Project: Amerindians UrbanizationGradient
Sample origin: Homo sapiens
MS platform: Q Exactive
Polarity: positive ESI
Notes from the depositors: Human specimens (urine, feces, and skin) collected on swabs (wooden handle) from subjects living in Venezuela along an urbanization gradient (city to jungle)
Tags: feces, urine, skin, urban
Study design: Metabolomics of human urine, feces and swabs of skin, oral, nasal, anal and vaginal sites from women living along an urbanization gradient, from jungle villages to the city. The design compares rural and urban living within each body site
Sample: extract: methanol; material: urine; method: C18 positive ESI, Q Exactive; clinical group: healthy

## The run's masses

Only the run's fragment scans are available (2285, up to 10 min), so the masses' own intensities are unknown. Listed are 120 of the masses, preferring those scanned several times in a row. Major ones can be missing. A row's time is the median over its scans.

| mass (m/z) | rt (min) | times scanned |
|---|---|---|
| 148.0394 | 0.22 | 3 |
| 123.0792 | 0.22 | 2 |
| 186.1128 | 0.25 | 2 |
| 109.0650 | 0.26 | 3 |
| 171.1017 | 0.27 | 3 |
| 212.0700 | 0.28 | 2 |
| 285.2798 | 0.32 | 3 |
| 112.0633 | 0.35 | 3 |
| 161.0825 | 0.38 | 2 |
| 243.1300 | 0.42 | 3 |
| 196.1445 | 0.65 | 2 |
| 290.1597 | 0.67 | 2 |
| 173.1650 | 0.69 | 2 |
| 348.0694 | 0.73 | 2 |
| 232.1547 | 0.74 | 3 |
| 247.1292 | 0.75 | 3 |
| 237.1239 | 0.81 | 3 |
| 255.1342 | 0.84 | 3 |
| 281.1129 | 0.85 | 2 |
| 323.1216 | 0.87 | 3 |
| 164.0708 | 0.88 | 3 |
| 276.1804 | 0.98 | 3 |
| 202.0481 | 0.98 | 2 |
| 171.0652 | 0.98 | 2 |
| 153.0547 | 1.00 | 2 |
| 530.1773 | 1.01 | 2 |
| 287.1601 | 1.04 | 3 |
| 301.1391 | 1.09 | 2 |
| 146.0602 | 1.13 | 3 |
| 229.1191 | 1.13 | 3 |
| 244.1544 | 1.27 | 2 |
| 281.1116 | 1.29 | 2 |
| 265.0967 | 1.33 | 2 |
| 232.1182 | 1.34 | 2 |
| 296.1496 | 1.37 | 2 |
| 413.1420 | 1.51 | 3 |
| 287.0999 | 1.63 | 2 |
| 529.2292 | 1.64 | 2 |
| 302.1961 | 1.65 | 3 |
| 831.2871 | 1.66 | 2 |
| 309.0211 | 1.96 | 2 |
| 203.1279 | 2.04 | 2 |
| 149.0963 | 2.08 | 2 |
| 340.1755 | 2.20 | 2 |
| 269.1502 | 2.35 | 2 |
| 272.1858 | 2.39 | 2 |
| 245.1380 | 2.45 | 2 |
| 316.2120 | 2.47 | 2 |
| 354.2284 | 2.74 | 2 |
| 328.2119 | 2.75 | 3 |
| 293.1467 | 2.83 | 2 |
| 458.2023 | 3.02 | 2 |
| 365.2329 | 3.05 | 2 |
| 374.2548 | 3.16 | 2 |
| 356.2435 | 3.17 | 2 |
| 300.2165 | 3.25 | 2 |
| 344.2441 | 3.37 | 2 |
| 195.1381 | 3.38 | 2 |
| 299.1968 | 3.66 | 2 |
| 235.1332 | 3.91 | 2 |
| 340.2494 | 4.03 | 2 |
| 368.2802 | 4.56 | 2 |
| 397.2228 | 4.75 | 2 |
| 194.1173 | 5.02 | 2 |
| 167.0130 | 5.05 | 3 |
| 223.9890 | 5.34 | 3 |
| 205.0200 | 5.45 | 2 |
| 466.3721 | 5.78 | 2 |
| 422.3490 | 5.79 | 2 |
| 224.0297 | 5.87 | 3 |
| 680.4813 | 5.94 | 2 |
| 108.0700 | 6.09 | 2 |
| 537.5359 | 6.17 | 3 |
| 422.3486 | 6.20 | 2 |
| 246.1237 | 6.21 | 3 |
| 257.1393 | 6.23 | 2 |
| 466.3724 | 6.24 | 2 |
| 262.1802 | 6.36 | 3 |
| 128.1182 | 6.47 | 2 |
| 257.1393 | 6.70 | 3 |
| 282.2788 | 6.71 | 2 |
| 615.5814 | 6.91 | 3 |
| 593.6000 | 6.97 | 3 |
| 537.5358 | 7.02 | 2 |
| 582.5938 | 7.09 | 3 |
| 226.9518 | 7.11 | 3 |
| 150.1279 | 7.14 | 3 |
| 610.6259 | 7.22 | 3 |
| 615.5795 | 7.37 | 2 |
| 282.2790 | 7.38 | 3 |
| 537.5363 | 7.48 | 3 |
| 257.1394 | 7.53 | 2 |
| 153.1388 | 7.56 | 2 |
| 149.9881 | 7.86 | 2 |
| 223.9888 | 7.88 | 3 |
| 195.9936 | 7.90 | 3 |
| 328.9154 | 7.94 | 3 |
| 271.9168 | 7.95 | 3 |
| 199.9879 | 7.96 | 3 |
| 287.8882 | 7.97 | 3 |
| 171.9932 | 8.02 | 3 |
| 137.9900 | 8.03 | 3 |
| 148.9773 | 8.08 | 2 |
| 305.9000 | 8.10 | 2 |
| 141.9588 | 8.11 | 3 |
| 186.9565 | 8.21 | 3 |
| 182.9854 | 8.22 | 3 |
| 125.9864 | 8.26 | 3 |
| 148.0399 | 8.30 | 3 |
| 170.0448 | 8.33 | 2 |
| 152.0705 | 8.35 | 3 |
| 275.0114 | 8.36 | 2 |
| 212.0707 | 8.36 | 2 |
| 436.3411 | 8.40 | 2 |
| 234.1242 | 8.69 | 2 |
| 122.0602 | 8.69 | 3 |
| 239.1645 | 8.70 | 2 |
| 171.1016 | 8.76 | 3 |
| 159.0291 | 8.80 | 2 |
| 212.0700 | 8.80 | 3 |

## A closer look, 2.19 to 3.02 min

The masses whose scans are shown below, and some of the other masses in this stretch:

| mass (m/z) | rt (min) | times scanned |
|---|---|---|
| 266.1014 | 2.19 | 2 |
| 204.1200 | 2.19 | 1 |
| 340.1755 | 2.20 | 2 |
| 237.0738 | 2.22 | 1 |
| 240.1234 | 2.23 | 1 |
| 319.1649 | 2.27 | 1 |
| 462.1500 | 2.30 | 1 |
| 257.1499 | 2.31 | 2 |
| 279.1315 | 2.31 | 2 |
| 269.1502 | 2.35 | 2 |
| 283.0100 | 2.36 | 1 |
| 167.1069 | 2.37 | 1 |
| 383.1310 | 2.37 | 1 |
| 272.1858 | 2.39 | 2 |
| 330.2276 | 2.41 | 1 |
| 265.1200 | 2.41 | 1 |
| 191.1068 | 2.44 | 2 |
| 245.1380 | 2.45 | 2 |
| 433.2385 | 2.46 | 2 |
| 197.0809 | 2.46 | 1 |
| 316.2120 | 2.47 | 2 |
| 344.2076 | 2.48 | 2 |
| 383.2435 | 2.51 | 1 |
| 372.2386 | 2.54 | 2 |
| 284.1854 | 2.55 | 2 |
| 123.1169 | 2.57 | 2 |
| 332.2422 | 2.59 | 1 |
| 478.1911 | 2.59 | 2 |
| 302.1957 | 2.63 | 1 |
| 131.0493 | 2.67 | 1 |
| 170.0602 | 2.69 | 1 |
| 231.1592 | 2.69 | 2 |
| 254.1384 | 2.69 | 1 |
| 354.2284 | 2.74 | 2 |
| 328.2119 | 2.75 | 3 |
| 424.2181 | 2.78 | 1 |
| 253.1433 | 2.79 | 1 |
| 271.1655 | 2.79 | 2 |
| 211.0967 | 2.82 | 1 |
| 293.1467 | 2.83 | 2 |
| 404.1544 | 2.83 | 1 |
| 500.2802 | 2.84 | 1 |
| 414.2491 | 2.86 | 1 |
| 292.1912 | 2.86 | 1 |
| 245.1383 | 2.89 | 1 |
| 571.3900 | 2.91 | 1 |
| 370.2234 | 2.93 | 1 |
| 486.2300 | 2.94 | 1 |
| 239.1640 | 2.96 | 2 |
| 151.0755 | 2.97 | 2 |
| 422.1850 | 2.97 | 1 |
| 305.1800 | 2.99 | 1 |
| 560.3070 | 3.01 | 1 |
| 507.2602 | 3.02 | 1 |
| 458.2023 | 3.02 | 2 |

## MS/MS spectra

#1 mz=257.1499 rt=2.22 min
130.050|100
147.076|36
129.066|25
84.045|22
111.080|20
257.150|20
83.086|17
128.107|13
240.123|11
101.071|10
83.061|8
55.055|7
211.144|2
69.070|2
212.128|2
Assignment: Composition C12H21N2O4+; not identified further. Confidence 1.00. Class: Carboxylic acids and derivatives.
Annotated peaks: 257.150: C12H21N2O4+ (precursor); 240.123: C12H18NO4+ loss of NH3; 147.076: C5H11N2O3+; 130.050: C5H8NO3+; 129.066: C5H9N2O2+; 128.107: C7H14NO+; 111.080: C7H11O+; 101.071: C4H9N2O+; 84.045: C4H6NO+; 83.086: C6H11+; 83.061: C4H7N2+; 55.055: C4H7+

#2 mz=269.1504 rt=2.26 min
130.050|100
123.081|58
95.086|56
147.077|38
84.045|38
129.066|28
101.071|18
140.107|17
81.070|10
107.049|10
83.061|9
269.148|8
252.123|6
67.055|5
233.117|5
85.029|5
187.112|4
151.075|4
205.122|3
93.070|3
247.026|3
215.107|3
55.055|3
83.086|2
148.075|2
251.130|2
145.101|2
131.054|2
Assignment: Likely formula C13H20N2O4 ([M+H]+, ion C13H21N2O4+). Confidence 0.75. Class: Carboxylic acids and derivatives.
Annotated peaks: 269.148: C13H21N2O4+ (precursor); 252.123: C13H18NO4+ loss of NH3; 147.077: C5H11N2O3+; 140.107: C8H14NO+; 130.050: C5H8NO3+; 129.066: C5H9N2O2+; 123.081: C8H11O+; 107.049: C7H7O+; 101.071: C4H9N2O+; 95.086: C7H11+; 85.029: C4H5O2+; 84.045: C4H6NO+; 83.061: C4H7N2+; 81.070: C6H9+; 67.055: C5H7+

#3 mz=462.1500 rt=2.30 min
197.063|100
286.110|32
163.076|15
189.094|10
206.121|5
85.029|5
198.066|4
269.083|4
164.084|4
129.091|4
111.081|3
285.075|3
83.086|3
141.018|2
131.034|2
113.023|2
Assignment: Ion formula probably C19H25N3NaO9+. Another ion of the same compound would help confirm this.

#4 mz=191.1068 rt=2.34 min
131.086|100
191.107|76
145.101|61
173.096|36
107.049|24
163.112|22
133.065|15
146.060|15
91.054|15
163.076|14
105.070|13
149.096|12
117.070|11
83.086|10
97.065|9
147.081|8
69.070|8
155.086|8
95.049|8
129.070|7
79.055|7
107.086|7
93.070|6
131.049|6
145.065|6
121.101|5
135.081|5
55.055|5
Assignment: Composition C12H15O2+; not identified further. Confidence 1.00.
Annotated peaks: 191.107: C12H15O2+ (precursor); 173.096: C12H13O+ loss of H2O; 163.112: C11H15O+ loss of CO; 163.076: C10H11O2+ loss of C2H4; 155.086: C12H11+ loss of 2 H2O; 149.096: C10H13O+ loss of C2H2O; 147.081: C10H11O+ loss of C2H4O; 145.101: C11H13+ loss of CH2O2; 145.065: C10H9O+ loss of C2H6O; 135.081: C9H11O+ loss of C3H4O; 133.065: C9H9O+ loss of C3H6O; 131.086: C10H11+ loss of C2H4O2; 131.049: C9H7O+ loss of C3H8O; 129.070: C10H9+ loss of C2H6O2; 121.101: C9H13+ loss of C3H2O2; 117.070: C9H9+ loss of C3H6O2; 107.086: C8H11+ loss of C4H4O2; 107.049: C7H7O+ loss of C5H8O; 105.070: C8H9+ loss of C4H6O2; 97.065: C6H9O+ loss of C6H6O; 95.049: C6H7O+ loss of C6H8O; 93.070: C7H9+ loss of C5H6O2; 91.054: C7H7+; 83.086: C6H11+; 79.055: C6H7+; 69.070: C5H9+; 55.055: C4H7+

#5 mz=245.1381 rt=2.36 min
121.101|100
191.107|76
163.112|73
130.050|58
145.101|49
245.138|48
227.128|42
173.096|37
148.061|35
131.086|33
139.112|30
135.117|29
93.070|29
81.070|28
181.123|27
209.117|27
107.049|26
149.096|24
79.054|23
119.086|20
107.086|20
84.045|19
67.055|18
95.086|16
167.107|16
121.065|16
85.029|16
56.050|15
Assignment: The ion is best explained as C12H21O5+.
Annotated peaks: 245.138: C12H21O5+ (precursor); 227.128: C12H19O4+ loss of H2O; 209.117: C12H17O3+ loss of 2 H2O; 191.107: C12H15O2+ loss of 3 H2O; 181.123: C11H17O2+ loss of CH2O2 + H2O; 173.096: C12H13O+; 167.107: C10H15O2+ loss of C2H6O3; 163.112: C11H15O+; 149.096: C10H13O+; 145.101: C11H13+; 139.112: C9H15O+; 135.117: C10H15+; 131.086: C10H11+; 121.101: C9H13+; 121.065: C8H9O+; 119.086: C9H11+; 107.086: C8H11+; 107.049: C7H7O+; 95.086: C7H11+; 93.070: C7H9+; 85.029: C4H5O2+; 81.070: C6H9+; 79.054: C6H7+; 67.055: C5H7+

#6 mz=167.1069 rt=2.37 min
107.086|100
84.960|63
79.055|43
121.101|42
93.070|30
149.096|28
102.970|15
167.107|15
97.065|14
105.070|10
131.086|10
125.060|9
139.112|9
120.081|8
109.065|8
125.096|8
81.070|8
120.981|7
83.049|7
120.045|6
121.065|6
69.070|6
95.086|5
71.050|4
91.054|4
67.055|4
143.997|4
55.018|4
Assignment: Composition C10H15O2+; not identified further. Possibly formed in the source. Confidence 1.00.
Annotated peaks: 167.107: C10H15O2+ (precursor); 149.096: C10H13O+ loss of H2O; 139.112: C9H15O+ loss of CO; 131.086: C10H11+ loss of 2 H2O; 125.096: C8H13O+ loss of C2H2O; 125.060: C7H9O2+ loss of C3H6; 121.101: C9H13+ loss of CH2O2; 121.065: C8H9O+ loss of C2H6O; 109.065: C7H9O+ loss of C3H6O; 107.086: C8H11+ loss of C2H4O2; 105.070: C8H9+ loss of C2H6O2; 97.065: C6H9O+ loss of C4H6O; 95.086: C7H11+ loss of C3H4O2; 93.070: C7H9+ loss of C3H6O2; 91.054: C7H7+ loss of C3H8O2; 83.049: C5H7O+ loss of C5H8O; 81.070: C6H9+ loss of C4H6O2; 79.055: C6H7+ loss of C4H8O2; 71.050: C4H7O+ loss of C6H8O; 69.070: C5H9+ loss of C5H6O2; 67.055: C5H7+

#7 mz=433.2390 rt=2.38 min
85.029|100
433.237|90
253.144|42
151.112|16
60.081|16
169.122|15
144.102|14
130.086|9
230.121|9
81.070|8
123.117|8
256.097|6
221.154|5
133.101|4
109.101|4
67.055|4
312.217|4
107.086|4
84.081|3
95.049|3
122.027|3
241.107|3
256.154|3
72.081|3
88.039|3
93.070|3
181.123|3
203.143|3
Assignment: Likely formula C20H36N2O6S ([M+H]+, ion C20H37N2O6S+). Confidence 0.91.
Annotated peaks: 433.237: C20H37N2O6S+ (precursor); 253.144: C14H21O4+; 230.121: C11H20NO2S+; 221.154: C14H21O2+; 169.122: C10H17O2+; 151.112: C10H15O+; 144.102: C7H14NO2+; 133.101: C10H13+; 130.086: C6H12NO2+; 123.117: C9H15+; 109.101: C8H13+; 85.029: C4H5O2+; 81.070: C6H9+; 60.081: C3H10N+
Ranked candidates for C20H36N2O6S [M+H]+: CCCCCC=CC(CC(=O)OC(CC(=O)[O-])C[N+](C)(C)C)SCC(N)C(=O)O (in silico), p=0.14; CCCCCC=CC(CC(=O)OC(CCC(=O)[O-])[N+](C)(C)C)SCC(N)C(=O)O (in silico), p=0.03; other, p=0.83

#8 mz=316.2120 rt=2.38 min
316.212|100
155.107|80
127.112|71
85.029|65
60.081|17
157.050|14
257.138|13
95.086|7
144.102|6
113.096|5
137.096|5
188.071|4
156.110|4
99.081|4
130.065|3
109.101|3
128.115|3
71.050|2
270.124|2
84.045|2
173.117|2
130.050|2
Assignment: CAR 9:1;O, C16H29NO5, [M+H]+; acylcarnitine by its class-specific fragments.
Annotated peaks: 316.212: C16H30NO5+ (precursor); 257.138: C13H21O5+ loss of C3H9N; 157.050: C7H9O4+; 155.107: C9H15O2+; 144.102: C7H14NO2+; 137.096: C9H13O+; 127.112: C8H15O+; 113.096: C7H13O+; 99.081: C6H11O+; 95.086: C7H11+; 85.029: C4H5O2+; 60.081: C3H10N+

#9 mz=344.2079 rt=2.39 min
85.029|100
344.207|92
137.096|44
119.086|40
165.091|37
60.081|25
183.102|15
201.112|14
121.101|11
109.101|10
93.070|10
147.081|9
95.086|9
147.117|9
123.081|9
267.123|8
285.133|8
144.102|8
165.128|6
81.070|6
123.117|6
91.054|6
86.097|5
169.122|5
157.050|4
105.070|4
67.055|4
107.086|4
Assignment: Lipid: CAR 10:2;O2 (C17H29NO6, [M+H]+).
Annotated peaks: 344.207: C17H30NO6+ (precursor); 285.133: C14H21O6+ loss of C3H9N; 267.123: C14H19O5+; 201.112: C10H17O4+; 183.102: C10H15O3+; 169.122: C10H17O2+; 165.128: C11H17O+; 165.091: C10H13O2+; 157.050: C7H9O4+; 147.117: C11H15+; 147.081: C10H11O+; 144.102: C7H14NO2+; 137.096: C9H13O+; 123.117: C9H15+; 123.081: C8H11O+; 121.101: C9H13+; 119.086: C9H11+; 109.101: C8H13+; 105.070: C8H9+; 95.086: C7H11+; 93.070: C7H9+; 91.054: C7H7+; 86.097: C5H12N+; 85.029: C4H5O2+; 81.070: C6H9+; 67.055: C5H7+; 60.081: C3H10N+

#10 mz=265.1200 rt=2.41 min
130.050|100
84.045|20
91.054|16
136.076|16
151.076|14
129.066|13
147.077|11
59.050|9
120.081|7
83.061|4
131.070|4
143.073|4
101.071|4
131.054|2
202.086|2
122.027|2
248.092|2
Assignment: [M+H]+, C13H16N2O4, NC(=O)CCC(NC(=O)Cc1ccccc1)C(=O)O, Phenylacetylglutamine [level 2].
Annotated peaks: 248.092: C13H14NO4+ loss of NH3; 147.077: C5H11N2O3+; 136.076: C8H10NO+; 130.050: C5H8NO3+; 129.066: C5H9N2O2+; 101.071: C4H9N2O+; 91.054: C7H7+ benzyl/tropylium; 84.045: C4H6NO+; 83.061: C4H7N2+

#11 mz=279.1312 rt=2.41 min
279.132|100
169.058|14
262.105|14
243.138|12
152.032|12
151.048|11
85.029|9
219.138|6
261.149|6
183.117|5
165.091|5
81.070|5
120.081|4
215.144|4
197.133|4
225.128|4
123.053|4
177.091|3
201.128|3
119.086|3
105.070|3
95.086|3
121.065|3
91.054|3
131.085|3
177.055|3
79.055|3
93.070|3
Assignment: Likely formula C12H20N2O4 ([M+Na]+, ion C12H20N2NaO4+). Confidence 0.89. Class: Carboxylic acids and derivatives. Another ion of the same compound would help confirm this.
Annotated peaks: 279.132: C12H20N2NaO4+ (precursor); 262.105: C12H17NNaO4+ loss of NH3; 177.091: C11H13O2+; 177.055: C10H9O3+; 169.058: C5H10N2NaO3+; 165.091: C10H13O2+; 152.032: C5H7NNaO3+; 151.048: C5H8N2NaO2+; 131.085: C10H11+; 123.053: C4H8N2NaO+; 121.065: C8H9O+; 120.081: C8H10N+; 119.086: C9H11+; 105.070: C8H9+; 95.086: C7H11+; 93.070: C7H9+; 91.054: C7H7+; 85.029: C4H5O2+; 81.070: C6H9+; 79.055: C6H7+

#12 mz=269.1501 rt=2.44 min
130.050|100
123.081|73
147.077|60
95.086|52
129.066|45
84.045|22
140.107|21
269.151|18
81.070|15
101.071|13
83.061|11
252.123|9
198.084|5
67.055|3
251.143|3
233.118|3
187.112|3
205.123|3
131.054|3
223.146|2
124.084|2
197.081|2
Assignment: Likely formula C13H20N2O4 ([M+H]+, ion C13H21N2O4+). Confidence 0.75. Class: Carboxylic acids and derivatives.
Annotated peaks: 269.151: C13H21N2O4+ (precursor); 252.123: C13H18NO4+ loss of NH3; 147.077: C5H11N2O3+; 140.107: C8H14NO+; 130.050: C5H8NO3+; 129.066: C5H9N2O2+; 123.081: C8H11O+; 101.071: C4H9N2O+; 95.086: C7H11+; 84.045: C4H6NO+; 83.061: C4H7N2+; 81.070: C6H9+

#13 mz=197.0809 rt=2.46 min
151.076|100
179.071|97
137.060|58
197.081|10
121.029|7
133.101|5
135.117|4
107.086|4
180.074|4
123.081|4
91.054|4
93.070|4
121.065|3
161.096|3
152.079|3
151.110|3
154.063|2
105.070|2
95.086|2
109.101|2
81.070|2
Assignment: Composition C10H13O4+; not identified further. Confidence 1.00.
Annotated peaks: 197.081: C10H13O4+ (precursor); 179.071: C10H11O3+ loss of H2O; 151.076: C9H11O2+ loss of CH2O2; 137.060: C8H9O2+ loss of C2H4O2; 121.029: C7H5O2+ loss of C3H8O2

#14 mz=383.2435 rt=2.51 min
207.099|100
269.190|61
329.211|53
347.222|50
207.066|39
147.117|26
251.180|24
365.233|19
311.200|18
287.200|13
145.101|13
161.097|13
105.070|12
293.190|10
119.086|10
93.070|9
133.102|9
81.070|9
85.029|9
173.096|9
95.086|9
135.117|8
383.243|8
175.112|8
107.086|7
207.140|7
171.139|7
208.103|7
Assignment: Likely formula C21H34O6 ([M+H]+, ion C21H35O6+). This scan alone may not settle the call. Confidence 0.89.
Annotated peaks: 383.243: C21H35O6+ (precursor); 365.233: C21H33O5+ loss of H2O; 347.222: C21H31O4+ loss of 2 H2O; 329.211: C21H29O3+ loss of 3 H2O; 311.200: C21H27O2+; 293.190: C21H25O+; 287.200: C19H27O2+; 269.190: C19H25O+; 251.180: C19H23+; 207.066: C11H11O4+; 175.112: C12H15O+; 173.096: C12H13O+; 171.139: C10H19O2+; 161.097: C11H13O+; 147.117: C11H15+; 145.101: C11H13+; 135.117: C10H15+; 133.102: C10H13+; 119.086: C9H11+; 107.086: C8H11+; 105.070: C8H9+; 95.086: C7H11+; 93.070: C7H9+; 85.029: C4H5O2+; 81.070: C6H9+

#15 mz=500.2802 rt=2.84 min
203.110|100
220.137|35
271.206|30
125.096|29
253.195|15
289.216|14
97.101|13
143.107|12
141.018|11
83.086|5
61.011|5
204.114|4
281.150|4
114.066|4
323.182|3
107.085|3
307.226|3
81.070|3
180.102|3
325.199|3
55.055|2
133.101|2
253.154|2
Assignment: Tentative formulas, best first: C24H42N3O6S+ 0.15. By mass alone: 143.107 C8H15O2+, 125.096 C8H13O+, 97.101 C7H13+.

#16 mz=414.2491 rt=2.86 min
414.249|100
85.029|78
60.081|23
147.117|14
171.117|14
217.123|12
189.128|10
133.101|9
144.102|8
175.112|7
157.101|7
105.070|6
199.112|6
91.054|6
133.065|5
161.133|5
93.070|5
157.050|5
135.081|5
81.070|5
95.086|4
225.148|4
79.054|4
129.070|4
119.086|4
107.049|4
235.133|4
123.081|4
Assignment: Tentatively the lipid CAR 14:3;O3 (C21H35NO7, [M+H]+). Confidence 0.54.
Annotated peaks: 414.249: C21H36NO7+ (precursor); 235.133: C14H19O3+; 225.148: C13H21O3+; 217.123: C14H17O2+; 199.112: C14H15O+; 189.128: C13H17O+; 175.112: C12H15O+; 171.117: C13H15+; 161.133: C12H17+; 157.101: C12H13+; 157.050: C7H9O4+; 147.117: C11H15+; 144.102: C7H14NO2+; 135.081: C9H11O+; 133.101: C10H13+; 133.065: C9H9O+; 129.070: C10H9+; 123.081: C8H11O+; 119.086: C9H11+; 107.049: C7H7O+; 105.070: C8H9+; 95.086: C7H11+; 93.070: C7H9+; 91.054: C7H7+; 85.029: C4H5O2+; 81.070: C6H9+; 79.054: C6H7+; 60.081: C3H10N+

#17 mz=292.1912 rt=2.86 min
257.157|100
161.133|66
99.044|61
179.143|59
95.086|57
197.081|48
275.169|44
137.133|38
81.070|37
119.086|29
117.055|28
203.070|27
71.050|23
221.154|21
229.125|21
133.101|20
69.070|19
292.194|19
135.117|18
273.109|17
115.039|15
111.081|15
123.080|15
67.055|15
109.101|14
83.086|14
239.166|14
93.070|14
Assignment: Ion formula probably C17H26NO3+. Another ion of the same compound would help confirm this. Confidence 0.72.
Annotated peaks: 292.194: C17H26NO3+ (precursor); 221.154: C14H21O2+ loss of C3H5NO; 179.143: C12H19O+; 161.133: C12H17+; 137.133: C10H17+; 135.117: C10H15+; 133.101: C10H13+; 123.080: C8H11O+; 119.086: C9H11+; 117.055: C5H9O3+; 115.039: C5H7O3+; 111.081: C7H11O+; 109.101: C8H13+; 99.044: C5H7O2+; 95.086: C7H11+; 93.070: C7H9+; 83.086: C6H11+; 81.070: C6H9+; 71.050: C4H7O+; 69.070: C5H9+; 67.055: C5H7+

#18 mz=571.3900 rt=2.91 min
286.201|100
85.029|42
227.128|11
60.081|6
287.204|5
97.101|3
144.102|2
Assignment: The ion at 286.201 would be the monomer if this is a proton-bound dimer. By mass alone: 85.029 C4H5O2+, 60.081 C3H10N+. Possible markers: 85.029 (the acylcarnitine marker).

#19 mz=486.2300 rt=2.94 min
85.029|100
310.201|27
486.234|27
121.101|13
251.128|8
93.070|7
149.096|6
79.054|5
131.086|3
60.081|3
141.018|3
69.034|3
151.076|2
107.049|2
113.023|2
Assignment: Ion formula probably C21H37NNaO10+. Another ion of the same compound would help confirm this. Confidence 0.64.
Annotated peaks: 486.234: C21H37NNaO10+ (precursor); 310.201: C17H28NO4+; 251.128: C14H19O4+; 149.096: C10H13O+; 121.101: C9H13+; 93.070: C7H9+; 85.029: C4H5O2+; 79.054: C6H7+

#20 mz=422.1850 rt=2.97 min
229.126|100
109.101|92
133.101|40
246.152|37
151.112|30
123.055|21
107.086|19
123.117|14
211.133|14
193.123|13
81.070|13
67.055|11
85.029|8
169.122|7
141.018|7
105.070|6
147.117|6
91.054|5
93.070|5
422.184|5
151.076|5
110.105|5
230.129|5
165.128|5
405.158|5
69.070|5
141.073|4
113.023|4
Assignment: Tentative formulas, best first: C18H32NO8S+ 0.72. Top candidate: [M+NH4]+ of C18H28O8S. Under C18H32NO8S+: fragments: 405.158 C18H29O8S+, 246.152 C12H24NO2S+, 229.126 C12H21O2S+, 211.133 C12H19O3+, 193.123 C12H17O2+, 169.122 C10H17O2+, 165.128 C11H17O+, 151.112 C10H15O+, 151.076 C9H11O2+, 147.117 C11H15+, 141.073 C8H13S+, 141.018 C6H5O4+, 133.101 C10H13+, 123.117 C9H15+, 113.023 C5H5O3+, 109.101 C8H13+, 107.086 C8H11+, 105.070 C8H9+, 93.070 C7H9+, 91.054 C7H7+, 85.029 C4H5O2+, 81.070 C6H9+, 69.070 C5H9+, 67.055 C5H7+. Mass differences fit C6H8O6 to 246.152.

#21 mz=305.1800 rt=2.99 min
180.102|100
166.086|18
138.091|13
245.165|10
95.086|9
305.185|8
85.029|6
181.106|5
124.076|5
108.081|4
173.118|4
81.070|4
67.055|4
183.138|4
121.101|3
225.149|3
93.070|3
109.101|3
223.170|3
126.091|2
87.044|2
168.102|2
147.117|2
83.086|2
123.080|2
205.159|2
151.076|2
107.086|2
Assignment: By mass alone: 95.086 C7H11+, 85.029 C4H5O2+.

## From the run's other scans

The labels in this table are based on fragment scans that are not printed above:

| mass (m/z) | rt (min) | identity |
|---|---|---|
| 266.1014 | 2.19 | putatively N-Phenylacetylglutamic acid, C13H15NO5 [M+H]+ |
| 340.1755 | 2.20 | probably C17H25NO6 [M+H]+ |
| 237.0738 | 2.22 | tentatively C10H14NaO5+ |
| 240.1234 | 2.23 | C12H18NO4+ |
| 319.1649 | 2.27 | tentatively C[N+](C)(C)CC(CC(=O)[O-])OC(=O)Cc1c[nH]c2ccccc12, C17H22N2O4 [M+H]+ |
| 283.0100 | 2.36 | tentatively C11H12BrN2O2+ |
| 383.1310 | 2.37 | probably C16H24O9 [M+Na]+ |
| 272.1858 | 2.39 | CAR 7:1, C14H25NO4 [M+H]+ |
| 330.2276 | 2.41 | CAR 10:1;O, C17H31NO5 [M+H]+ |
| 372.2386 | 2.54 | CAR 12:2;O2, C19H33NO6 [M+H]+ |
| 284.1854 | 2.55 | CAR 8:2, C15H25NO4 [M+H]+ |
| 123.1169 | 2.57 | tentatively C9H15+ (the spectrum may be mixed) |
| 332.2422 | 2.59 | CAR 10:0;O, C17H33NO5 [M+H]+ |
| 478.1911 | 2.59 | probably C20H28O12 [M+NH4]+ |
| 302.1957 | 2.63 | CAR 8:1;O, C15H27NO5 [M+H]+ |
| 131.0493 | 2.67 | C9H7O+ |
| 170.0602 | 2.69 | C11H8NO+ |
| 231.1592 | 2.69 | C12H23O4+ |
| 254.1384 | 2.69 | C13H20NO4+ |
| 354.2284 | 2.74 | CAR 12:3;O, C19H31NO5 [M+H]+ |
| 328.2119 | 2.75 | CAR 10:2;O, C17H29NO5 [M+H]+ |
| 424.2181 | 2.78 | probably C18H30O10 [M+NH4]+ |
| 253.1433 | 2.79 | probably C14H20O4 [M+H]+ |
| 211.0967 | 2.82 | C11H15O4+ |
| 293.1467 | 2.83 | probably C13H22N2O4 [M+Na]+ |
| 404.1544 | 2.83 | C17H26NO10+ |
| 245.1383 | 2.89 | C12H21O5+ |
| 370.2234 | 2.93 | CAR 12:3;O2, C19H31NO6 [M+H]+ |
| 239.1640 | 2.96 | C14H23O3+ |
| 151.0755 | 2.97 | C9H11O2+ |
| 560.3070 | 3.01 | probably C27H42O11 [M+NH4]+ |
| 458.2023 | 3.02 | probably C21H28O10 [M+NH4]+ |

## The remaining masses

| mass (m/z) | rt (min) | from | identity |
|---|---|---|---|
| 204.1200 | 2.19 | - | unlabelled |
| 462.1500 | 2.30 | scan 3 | tentatively C19H25N3NaO9+ |
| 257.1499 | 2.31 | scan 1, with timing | probably [M+H]+ of the molecule that gives 279.1315 (C12H20N2O4) |
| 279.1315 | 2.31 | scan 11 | probably C12H20N2O4 [M+Na]+ |
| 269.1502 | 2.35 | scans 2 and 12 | probably C13H20N2O4 [M+H]+ |
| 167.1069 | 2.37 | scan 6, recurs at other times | C10H15O2+ (perhaps background, or a peak's tail) |
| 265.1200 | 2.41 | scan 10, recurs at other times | putatively Phenylacetylglutamine, C13H16N2O4 [M+H]+ (perhaps background, or a peak's tail) |
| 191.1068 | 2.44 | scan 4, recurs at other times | C12H15O2+ (perhaps background, or a peak's tail) |
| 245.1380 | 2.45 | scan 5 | C12H21O5+ |
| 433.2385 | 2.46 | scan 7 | probably C20H36N2O6S [M+H]+ |
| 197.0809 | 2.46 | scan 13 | C10H13O4+ |
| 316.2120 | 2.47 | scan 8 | CAR 9:1;O, C16H29NO5 [M+H]+ |
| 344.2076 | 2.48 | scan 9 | CAR 10:2;O2, C17H29NO6 [M+H]+ |
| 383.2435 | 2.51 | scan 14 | probably C21H34O6 [M+H]+ |
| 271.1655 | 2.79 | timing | probably [M+H]+ of the molecule that gives 293.1467 (C13H22N2O4) |
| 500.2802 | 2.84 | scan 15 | unlabelled |
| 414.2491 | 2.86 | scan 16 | tentatively CAR 14:3;O3, C21H35NO7 [M+H]+ |
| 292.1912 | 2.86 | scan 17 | tentatively C17H26NO3+ |
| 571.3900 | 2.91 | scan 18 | unlabelled |
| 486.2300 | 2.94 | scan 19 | tentatively C21H37NNaO10+ |
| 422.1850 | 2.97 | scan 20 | unlabelled |
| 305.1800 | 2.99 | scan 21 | unlabelled |
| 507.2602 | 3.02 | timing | probably [M+H-2H2O]+ of the molecule that gives 560.3070 (C27H42O11) |

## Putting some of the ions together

- At 2.31 min, 2 masses probably come from one molecule, C12H20N2O4: 279.1315 [M+Na]+ and 257.1499 [M+H]+.
- At 2.83 min, 2 masses probably come from one molecule, C13H22N2O4: 293.1467 [M+Na]+ and 271.1655 [M+H]+.
- At 3.01 min, 2 masses probably come from one molecule, C27H42O11: 560.3070 [M+NH4]+ and 507.2602 [M+H-2H2O]+.